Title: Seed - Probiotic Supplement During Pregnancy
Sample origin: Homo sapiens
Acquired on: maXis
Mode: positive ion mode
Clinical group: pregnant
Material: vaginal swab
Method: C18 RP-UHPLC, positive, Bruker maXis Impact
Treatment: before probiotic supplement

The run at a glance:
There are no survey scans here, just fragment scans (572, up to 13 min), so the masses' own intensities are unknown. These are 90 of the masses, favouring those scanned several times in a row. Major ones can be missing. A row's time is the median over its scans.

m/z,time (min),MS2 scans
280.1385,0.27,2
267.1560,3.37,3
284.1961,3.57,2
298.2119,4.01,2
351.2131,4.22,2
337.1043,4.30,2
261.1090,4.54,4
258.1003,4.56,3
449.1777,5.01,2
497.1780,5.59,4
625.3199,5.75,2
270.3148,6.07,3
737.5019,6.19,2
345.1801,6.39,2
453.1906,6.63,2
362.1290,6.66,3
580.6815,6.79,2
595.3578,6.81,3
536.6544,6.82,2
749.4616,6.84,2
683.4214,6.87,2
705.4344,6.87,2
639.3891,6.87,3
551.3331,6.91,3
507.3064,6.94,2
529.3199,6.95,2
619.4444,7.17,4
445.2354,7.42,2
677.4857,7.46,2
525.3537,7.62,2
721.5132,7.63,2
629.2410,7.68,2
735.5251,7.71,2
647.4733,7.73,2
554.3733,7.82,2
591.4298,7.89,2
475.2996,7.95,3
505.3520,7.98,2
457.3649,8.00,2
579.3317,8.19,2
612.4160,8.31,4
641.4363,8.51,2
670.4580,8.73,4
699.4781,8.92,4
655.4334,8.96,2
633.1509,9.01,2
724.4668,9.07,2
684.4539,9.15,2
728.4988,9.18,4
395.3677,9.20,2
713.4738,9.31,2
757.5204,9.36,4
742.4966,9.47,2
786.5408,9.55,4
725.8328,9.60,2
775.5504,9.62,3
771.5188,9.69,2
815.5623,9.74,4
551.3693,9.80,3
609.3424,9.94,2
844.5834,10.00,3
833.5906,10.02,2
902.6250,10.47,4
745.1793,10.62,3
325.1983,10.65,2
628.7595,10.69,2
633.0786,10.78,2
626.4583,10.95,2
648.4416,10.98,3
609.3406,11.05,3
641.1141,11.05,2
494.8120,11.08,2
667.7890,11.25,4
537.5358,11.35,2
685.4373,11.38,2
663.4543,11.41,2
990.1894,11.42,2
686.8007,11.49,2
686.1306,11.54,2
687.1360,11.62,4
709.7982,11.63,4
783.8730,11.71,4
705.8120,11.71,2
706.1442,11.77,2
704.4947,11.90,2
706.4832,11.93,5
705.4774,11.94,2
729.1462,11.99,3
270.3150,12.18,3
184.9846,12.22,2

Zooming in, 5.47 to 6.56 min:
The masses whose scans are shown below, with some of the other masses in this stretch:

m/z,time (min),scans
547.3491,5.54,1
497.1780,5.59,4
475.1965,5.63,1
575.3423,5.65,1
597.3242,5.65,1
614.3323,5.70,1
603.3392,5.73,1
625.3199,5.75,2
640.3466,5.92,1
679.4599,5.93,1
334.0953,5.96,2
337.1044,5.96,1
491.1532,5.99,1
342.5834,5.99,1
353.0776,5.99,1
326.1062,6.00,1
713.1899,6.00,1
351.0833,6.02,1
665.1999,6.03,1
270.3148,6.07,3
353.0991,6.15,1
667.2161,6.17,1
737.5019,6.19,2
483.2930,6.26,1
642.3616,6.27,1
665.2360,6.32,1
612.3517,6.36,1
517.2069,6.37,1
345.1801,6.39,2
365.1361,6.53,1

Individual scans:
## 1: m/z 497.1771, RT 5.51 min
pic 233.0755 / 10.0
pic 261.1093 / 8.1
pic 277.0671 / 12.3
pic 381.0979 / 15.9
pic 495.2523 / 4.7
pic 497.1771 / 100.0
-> Ion formula probably C25H30NaO9+. This scan alone may not settle the call. Estimated probability 0.79.
Assigned peaks:
261.1093 = C13H18NaO4+
277.0671 = C12H14NaO6+
381.0979 = C19H18NaO7+
497.1771 = precursor

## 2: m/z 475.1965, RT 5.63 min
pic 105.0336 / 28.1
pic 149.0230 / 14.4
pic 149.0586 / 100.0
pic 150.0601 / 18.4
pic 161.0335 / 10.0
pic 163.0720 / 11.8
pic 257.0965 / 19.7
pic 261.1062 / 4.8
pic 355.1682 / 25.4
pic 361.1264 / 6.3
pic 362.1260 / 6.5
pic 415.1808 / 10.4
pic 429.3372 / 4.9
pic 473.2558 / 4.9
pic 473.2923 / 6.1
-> Likely formula C25H30O9 ([M+H]+, ion C25H31O9+). Estimated probability 0.84. Likely class: Benzene and substituted derivatives. Another ion of the same compound would help confirm this.
Assigned peaks:
105.0336 = C7H5O+
149.0230 = C8H5O3+
149.0586 = C9H9O2+
257.0965 = C19H13O+
361.1264 = C19H21O7+
415.1808 = C23H27O7+ (loss of C2H4O2)

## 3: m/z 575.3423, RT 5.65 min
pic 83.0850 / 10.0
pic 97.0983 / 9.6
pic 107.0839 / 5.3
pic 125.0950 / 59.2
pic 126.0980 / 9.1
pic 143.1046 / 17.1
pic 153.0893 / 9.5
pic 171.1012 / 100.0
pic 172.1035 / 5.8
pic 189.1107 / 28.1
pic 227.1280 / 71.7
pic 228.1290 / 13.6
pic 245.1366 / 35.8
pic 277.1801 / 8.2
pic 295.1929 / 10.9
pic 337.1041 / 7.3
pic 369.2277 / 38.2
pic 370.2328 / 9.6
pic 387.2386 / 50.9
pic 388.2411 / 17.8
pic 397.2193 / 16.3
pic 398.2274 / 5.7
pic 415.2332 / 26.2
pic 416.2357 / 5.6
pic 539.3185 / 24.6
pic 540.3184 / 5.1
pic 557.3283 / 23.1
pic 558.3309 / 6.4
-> Ion formula probably C29H51O11+.
Assigned peaks:
83.0850 = C6H11+
107.0839 = C8H11+
125.0950 = C8H13O+
171.1012 = C9H15O3+
189.1107 = C9H17O4+
227.1280 = C12H19O4+
245.1366 = C12H21O5+
277.1801 = C17H25O3+
295.1929 = C17H27O4+
369.2277 = C20H33O6+
387.2386 = C20H35O7+
397.2193 = C21H33O7+
415.2332 = C21H35O8+
539.3185 = C29H47O9+ (loss of 2 H2O)
557.3283 = C29H49O10+ (loss of H2O)

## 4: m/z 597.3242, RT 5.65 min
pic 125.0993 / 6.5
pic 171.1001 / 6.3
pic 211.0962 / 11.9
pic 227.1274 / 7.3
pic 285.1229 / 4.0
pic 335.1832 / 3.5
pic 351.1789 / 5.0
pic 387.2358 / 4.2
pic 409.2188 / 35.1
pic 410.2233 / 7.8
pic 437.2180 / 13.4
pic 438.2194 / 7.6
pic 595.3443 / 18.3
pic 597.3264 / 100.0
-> Ion formula probably C29H50NaO11+.
Assigned peaks:
437.2180 = C21H34NaO8+
597.3264 = precursor

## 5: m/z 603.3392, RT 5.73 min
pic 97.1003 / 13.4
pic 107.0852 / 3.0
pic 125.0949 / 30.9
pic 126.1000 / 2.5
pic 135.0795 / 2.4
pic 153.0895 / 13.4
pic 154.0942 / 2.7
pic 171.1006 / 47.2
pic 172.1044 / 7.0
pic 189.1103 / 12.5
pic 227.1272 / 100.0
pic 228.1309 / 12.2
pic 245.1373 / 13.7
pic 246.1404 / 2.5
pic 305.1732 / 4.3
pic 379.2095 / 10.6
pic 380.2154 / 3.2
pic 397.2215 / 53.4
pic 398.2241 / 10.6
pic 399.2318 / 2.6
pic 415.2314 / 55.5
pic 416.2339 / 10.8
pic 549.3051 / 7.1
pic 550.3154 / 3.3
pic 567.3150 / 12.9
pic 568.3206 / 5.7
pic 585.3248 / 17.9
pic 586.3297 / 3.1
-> Ion formula probably C30H51O12+.
Assigned peaks:
97.1003 = C7H13+
125.0949 = C8H13O+
153.0895 = C9H13O2+
171.1006 = C9H15O3+
189.1103 = C9H17O4+
227.1272 = C12H19O4+
245.1373 = C12H21O5+
305.1732 = C18H25O4+
379.2095 = C21H31O6+
397.2215 = C21H33O7+
415.2314 = C21H35O8+
549.3051 = C30H45O9+ (loss of 3 H2O)
567.3150 = C30H47O10+ (loss of 2 H2O)
585.3248 = C30H49O11+ (loss of H2O)

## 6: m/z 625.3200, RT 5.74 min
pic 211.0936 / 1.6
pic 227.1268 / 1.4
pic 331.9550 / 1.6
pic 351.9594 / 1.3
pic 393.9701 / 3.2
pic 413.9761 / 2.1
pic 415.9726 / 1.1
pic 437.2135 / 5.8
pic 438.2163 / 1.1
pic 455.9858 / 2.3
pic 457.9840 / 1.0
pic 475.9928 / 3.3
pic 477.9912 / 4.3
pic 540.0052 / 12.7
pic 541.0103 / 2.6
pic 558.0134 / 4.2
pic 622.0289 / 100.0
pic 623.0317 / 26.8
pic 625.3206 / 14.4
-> Ion formula probably C30H50NaO12+. Another ion of the same compound would help confirm this. Much of the strong signal is not assigned to this ion.

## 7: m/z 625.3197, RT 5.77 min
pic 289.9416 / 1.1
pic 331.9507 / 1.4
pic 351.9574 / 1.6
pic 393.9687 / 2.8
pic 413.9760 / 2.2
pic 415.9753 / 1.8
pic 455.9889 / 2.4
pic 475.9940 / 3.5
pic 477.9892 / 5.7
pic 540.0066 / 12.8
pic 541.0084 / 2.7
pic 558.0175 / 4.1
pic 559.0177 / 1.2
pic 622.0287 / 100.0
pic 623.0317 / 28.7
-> Ion formula probably C30H50NaO12+. Another ion of the same compound would help confirm this. Much of the strong signal is not assigned to this ion.

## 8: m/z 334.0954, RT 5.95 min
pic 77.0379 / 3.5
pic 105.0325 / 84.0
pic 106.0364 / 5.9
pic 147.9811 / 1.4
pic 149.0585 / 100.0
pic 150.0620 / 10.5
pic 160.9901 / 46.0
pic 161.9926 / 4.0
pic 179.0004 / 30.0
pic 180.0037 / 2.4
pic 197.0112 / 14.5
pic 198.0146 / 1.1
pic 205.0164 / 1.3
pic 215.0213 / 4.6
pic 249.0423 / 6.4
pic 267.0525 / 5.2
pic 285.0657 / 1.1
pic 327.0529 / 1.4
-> Formula candidates: C15H17N3O4P+ 0.11.

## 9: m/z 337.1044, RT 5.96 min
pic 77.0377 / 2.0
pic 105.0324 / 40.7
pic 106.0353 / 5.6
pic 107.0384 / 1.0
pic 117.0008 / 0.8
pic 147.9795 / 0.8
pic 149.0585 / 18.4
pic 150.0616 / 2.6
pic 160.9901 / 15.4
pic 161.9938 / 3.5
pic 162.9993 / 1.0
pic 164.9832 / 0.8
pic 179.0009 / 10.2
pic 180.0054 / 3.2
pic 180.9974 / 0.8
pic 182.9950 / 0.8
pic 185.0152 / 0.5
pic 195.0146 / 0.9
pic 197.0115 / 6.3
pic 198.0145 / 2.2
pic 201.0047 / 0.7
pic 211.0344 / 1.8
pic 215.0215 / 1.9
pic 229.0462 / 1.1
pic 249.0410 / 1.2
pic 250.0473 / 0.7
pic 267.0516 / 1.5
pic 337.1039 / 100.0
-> Likely Diethylene glycol dibenzoate, O=C(OCCOCCOC(=O)c1ccccc1)c1ccccc1 (C18H18O5, [M+Na]+). Estimated probability 0.86. Likely class: Benzene and substituted derivatives.
Assigned peaks:
211.0344 = C11H8NaO3+
337.1039 = precursor
Possible structures for C18H18O5 [M+Na]+ (probability):
Diethylene glycol dibenzoate, O=C(OCCOCCOC(=O)c1ccccc1)c1ccccc1 0.86
other 0.14

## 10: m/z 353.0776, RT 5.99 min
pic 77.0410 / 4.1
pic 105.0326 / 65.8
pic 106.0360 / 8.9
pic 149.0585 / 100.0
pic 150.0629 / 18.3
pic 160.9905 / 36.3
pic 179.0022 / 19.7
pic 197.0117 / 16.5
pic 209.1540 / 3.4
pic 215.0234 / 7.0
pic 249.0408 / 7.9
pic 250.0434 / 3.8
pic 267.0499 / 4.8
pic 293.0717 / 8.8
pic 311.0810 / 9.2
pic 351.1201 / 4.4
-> Elutes with scan 9, and together they fit one molecule, C18H18O5, as [M+Na]+ there and [M+K]+ here. Likely Diethylene glycol dibenzoate, O=C(OCCOCCOC(=O)c1ccccc1)c1ccccc1 (C18H18O5, [M+K]+). Estimated probability 0.87. Likely class: Benzene and substituted derivatives.
Assigned peaks:
105.0326 = C7H5O+ benzoyl
149.0585 = C9H9O2+ (*CCOC(=O)c1ccccc1)
Possible structures for C18H18O5 [M+K]+ (probability):
Diethylene glycol dibenzoate, O=C(OCCOCCOC(=O)c1ccccc1)c1ccccc1 0.87
other 0.13

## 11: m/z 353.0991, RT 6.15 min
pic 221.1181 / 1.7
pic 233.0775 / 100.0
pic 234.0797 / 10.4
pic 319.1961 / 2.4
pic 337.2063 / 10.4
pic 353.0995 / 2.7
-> Likely formula C18H18O6 ([M+Na]+, ion C18H18NaO6+). Estimated probability 0.74.
Assigned peaks:
233.0775 = C11H14NaO4+
353.0995 = precursor
Possible structures for C18H18O6 [M+Na]+ (probability):
4-(2-hydroxybenzoyl)oxybutyl 2-hydroxybenzoate, O=C(OCCCCOC(=O)c1ccccc1O)c1ccccc1O (in silico) 0.07
3-(2-hydroxybenzoyl)oxybutyl 2-hydroxybenzoate, CC(CCOC(=O)c1ccccc1O)OC(=O)c1ccccc1O 0.05
other 0.88

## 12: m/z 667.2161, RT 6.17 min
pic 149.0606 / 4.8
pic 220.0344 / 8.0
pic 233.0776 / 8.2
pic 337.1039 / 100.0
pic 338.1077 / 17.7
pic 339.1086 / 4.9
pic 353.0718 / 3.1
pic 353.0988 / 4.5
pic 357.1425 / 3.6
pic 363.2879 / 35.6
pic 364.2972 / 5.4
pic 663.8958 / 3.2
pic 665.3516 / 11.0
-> Formula candidates: C31H40O14P+ 0.16.

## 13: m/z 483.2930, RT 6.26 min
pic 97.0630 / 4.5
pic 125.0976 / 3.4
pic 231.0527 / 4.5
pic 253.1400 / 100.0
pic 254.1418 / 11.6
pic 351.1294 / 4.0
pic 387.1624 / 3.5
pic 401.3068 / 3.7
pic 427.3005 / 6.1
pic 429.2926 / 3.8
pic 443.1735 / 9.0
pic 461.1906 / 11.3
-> Ion formula probably C24H44NaO8+. Estimated probability 0.81.
Assigned peaks:
97.0630 = C4H10NaO+
231.0527 = C9H11O7+
253.1400 = C12H22NaO4+
427.3005 = C22H44NaO6+ (loss of C2O2)

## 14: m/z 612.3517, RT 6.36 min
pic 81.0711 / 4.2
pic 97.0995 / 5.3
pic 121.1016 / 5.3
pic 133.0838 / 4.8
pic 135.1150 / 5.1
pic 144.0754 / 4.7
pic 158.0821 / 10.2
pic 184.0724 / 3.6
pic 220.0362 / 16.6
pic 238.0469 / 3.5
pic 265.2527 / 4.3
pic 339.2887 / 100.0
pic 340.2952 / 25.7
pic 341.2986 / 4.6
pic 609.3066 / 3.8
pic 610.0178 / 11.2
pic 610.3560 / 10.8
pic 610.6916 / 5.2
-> Ion formula probably C28H55NO11P+. Estimated probability 0.50.
Assigned peaks:
81.0711 = C6H9+
97.0995 = C7H13+
121.1016 = C9H13+
158.0821 = C7H12NO3+
220.0362 = C7H11NO5P+
265.2527 = C18H33O+
339.2887 = C21H39O3+

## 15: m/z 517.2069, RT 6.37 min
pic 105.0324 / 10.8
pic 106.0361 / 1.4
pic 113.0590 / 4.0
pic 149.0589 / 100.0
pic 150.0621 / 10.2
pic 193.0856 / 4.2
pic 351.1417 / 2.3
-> Ion formula probably C27H33O10+. This scan alone may not settle the call. Estimated probability 0.87.
Assigned peaks:
105.0324 = C7H5O+
149.0589 = C9H9O2+
193.0856 = C11H13O3+
Possible structures for C27H32O10 [M+H]+ (probability):
O=C(CCCC(=O)OCCOCCOC(=O)c1ccccc1)OCCOCCOC(=O)c1ccccc1 (in silico) 0.12
CC(C)(C(=O)OCCOCCOC(=O)c1ccccc1)C(=O)OCCOCCOC(=O)c1ccccc1 (in silico) 0.03
other 0.85

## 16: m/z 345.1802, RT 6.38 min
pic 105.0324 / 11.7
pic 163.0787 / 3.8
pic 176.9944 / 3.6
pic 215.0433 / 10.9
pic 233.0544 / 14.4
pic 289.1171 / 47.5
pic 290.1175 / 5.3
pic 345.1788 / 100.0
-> Likely formula C15H31O5P ([M+Na]+, ion C15H31NaO5P+). Estimated probability 0.78. Likely class: Organic phosphonic acids and derivatives.
Assigned peaks:
215.0433 = C7H13NaO4P+
233.0544 = C7H15NaO5P+
289.1171 = C11H23NaO5P+ (loss of C4H8)
345.1788 = precursor
Possible structures for C15H31O5P [M+Na]+ (probability):
butyl 3-dibutoxyphosphorylpropanoate, CCCCOC(=O)CCP(=O)(OCCCC)OCCCC 0.46
butyl 2-dibutoxyphosphorylpropanoate, CCCCOC(=O)C(C)P(=O)(OCCCC)OCCCC 0.07
other 0.47

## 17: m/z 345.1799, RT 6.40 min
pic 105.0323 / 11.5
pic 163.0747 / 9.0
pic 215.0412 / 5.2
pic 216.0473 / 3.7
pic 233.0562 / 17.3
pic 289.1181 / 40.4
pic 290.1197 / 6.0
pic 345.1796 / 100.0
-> Likely formula C15H31O5P ([M+Na]+, ion C15H31NaO5P+). Estimated probability 0.78. Likely class: Organic phosphonic acids and derivatives.
Assigned peaks:
233.0562 = C7H15NaO5P+
289.1181 = C11H23NaO5P+ (loss of C4H8)
345.1796 = precursor
Possible structures for C15H31O5P [M+Na]+ (probability):
butyl 3-dibutoxyphosphorylpropanoate, CCCCOC(=O)CCP(=O)(OCCCC)OCCCC 0.46
butyl 2-dibutoxyphosphorylpropanoate, CCCCOC(=O)C(C)P(=O)(OCCCC)OCCCC 0.07
other 0.47

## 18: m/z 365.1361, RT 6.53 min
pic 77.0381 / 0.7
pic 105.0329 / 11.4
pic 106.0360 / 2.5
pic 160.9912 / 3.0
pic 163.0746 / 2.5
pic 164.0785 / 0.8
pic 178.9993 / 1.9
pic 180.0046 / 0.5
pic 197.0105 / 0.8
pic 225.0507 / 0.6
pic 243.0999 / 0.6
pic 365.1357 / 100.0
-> [M+Na]+ of C20H22O5; best candidate, uncertain: Di(propylene glycol) dibenzoate, CC(COCC(C)OC(=O)c1ccccc1)OC(=O)c1ccccc1. Estimated probability 0.54. Likely class: Benzene and substituted derivatives.
Assigned peaks:
225.0507 = C12H10NaO3+
365.1357 = precursor
Possible structures for C20H22O5 [M+Na]+ (probability):
Di(propylene glycol) dibenzoate, CC(COCC(C)OC(=O)c1ccccc1)OC(=O)c1ccccc1 0.54
2-(2-benzoyloxypropoxy)propyl benzoate, CC(COC(=O)c1ccccc1)OCC(C)OC(=O)c1ccccc1 0.16
2-(1-benzoyloxypropan-2-yloxy)propyl benzoate, CC(COC(=O)c1ccccc1)OC(C)COC(=O)c1ccccc1 0.07
other 0.23

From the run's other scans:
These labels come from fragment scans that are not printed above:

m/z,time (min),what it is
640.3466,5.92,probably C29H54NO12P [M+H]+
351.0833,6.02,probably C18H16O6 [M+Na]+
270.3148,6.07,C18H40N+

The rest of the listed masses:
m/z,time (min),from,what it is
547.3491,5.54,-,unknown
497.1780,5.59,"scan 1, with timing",probably [M+Na]+ of the molecule that gives 475.1965 (C25H30O9)
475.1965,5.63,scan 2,probably C25H30O9 [M+H]+
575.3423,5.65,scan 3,tentatively C29H51O11+
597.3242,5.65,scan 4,tentatively C29H50NaO11+
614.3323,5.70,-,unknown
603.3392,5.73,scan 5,tentatively C30H51O12+
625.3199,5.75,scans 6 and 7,tentatively C30H50NaO12+ (the spectrum may be mixed)
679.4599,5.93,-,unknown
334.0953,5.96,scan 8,unknown
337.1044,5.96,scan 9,"likely Diethylene glycol dibenzoate, C18H18O5 [M+Na]+, usually a lab contaminant"
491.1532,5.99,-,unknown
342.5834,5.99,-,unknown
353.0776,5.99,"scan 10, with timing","probably [M+K]+ of the molecule that gives 337.1044 (likely Diethylene glycol dibenzoate), usually a lab contaminant"
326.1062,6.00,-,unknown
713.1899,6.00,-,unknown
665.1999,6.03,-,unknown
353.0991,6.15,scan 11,probably C18H18O6 [M+Na]+
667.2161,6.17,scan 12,unknown
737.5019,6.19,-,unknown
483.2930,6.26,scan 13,tentatively C24H44NaO8+
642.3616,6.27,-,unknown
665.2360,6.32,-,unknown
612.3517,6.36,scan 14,tentatively C28H55NO11P+
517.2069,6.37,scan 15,tentatively C27H33O10+
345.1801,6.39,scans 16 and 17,probably C15H31O5P [M+Na]+
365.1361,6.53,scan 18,"tentatively Di(propylene glycol) dibenzoate, C20H22O5 [M+Na]+, usually a lab contaminant"

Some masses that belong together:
- At 5.63 min, 2 masses probably come from one molecule, C25H30O9: 475.1965 [M+H]+ and 497.1780 [M+Na]+.
- At 5.96 min, 2 masses probably come from one molecule, likely Diethylene glycol dibenzoate (C18H18O5), usually a lab contaminant: 337.1044 [M+Na]+ and 353.0776 [M+K]+.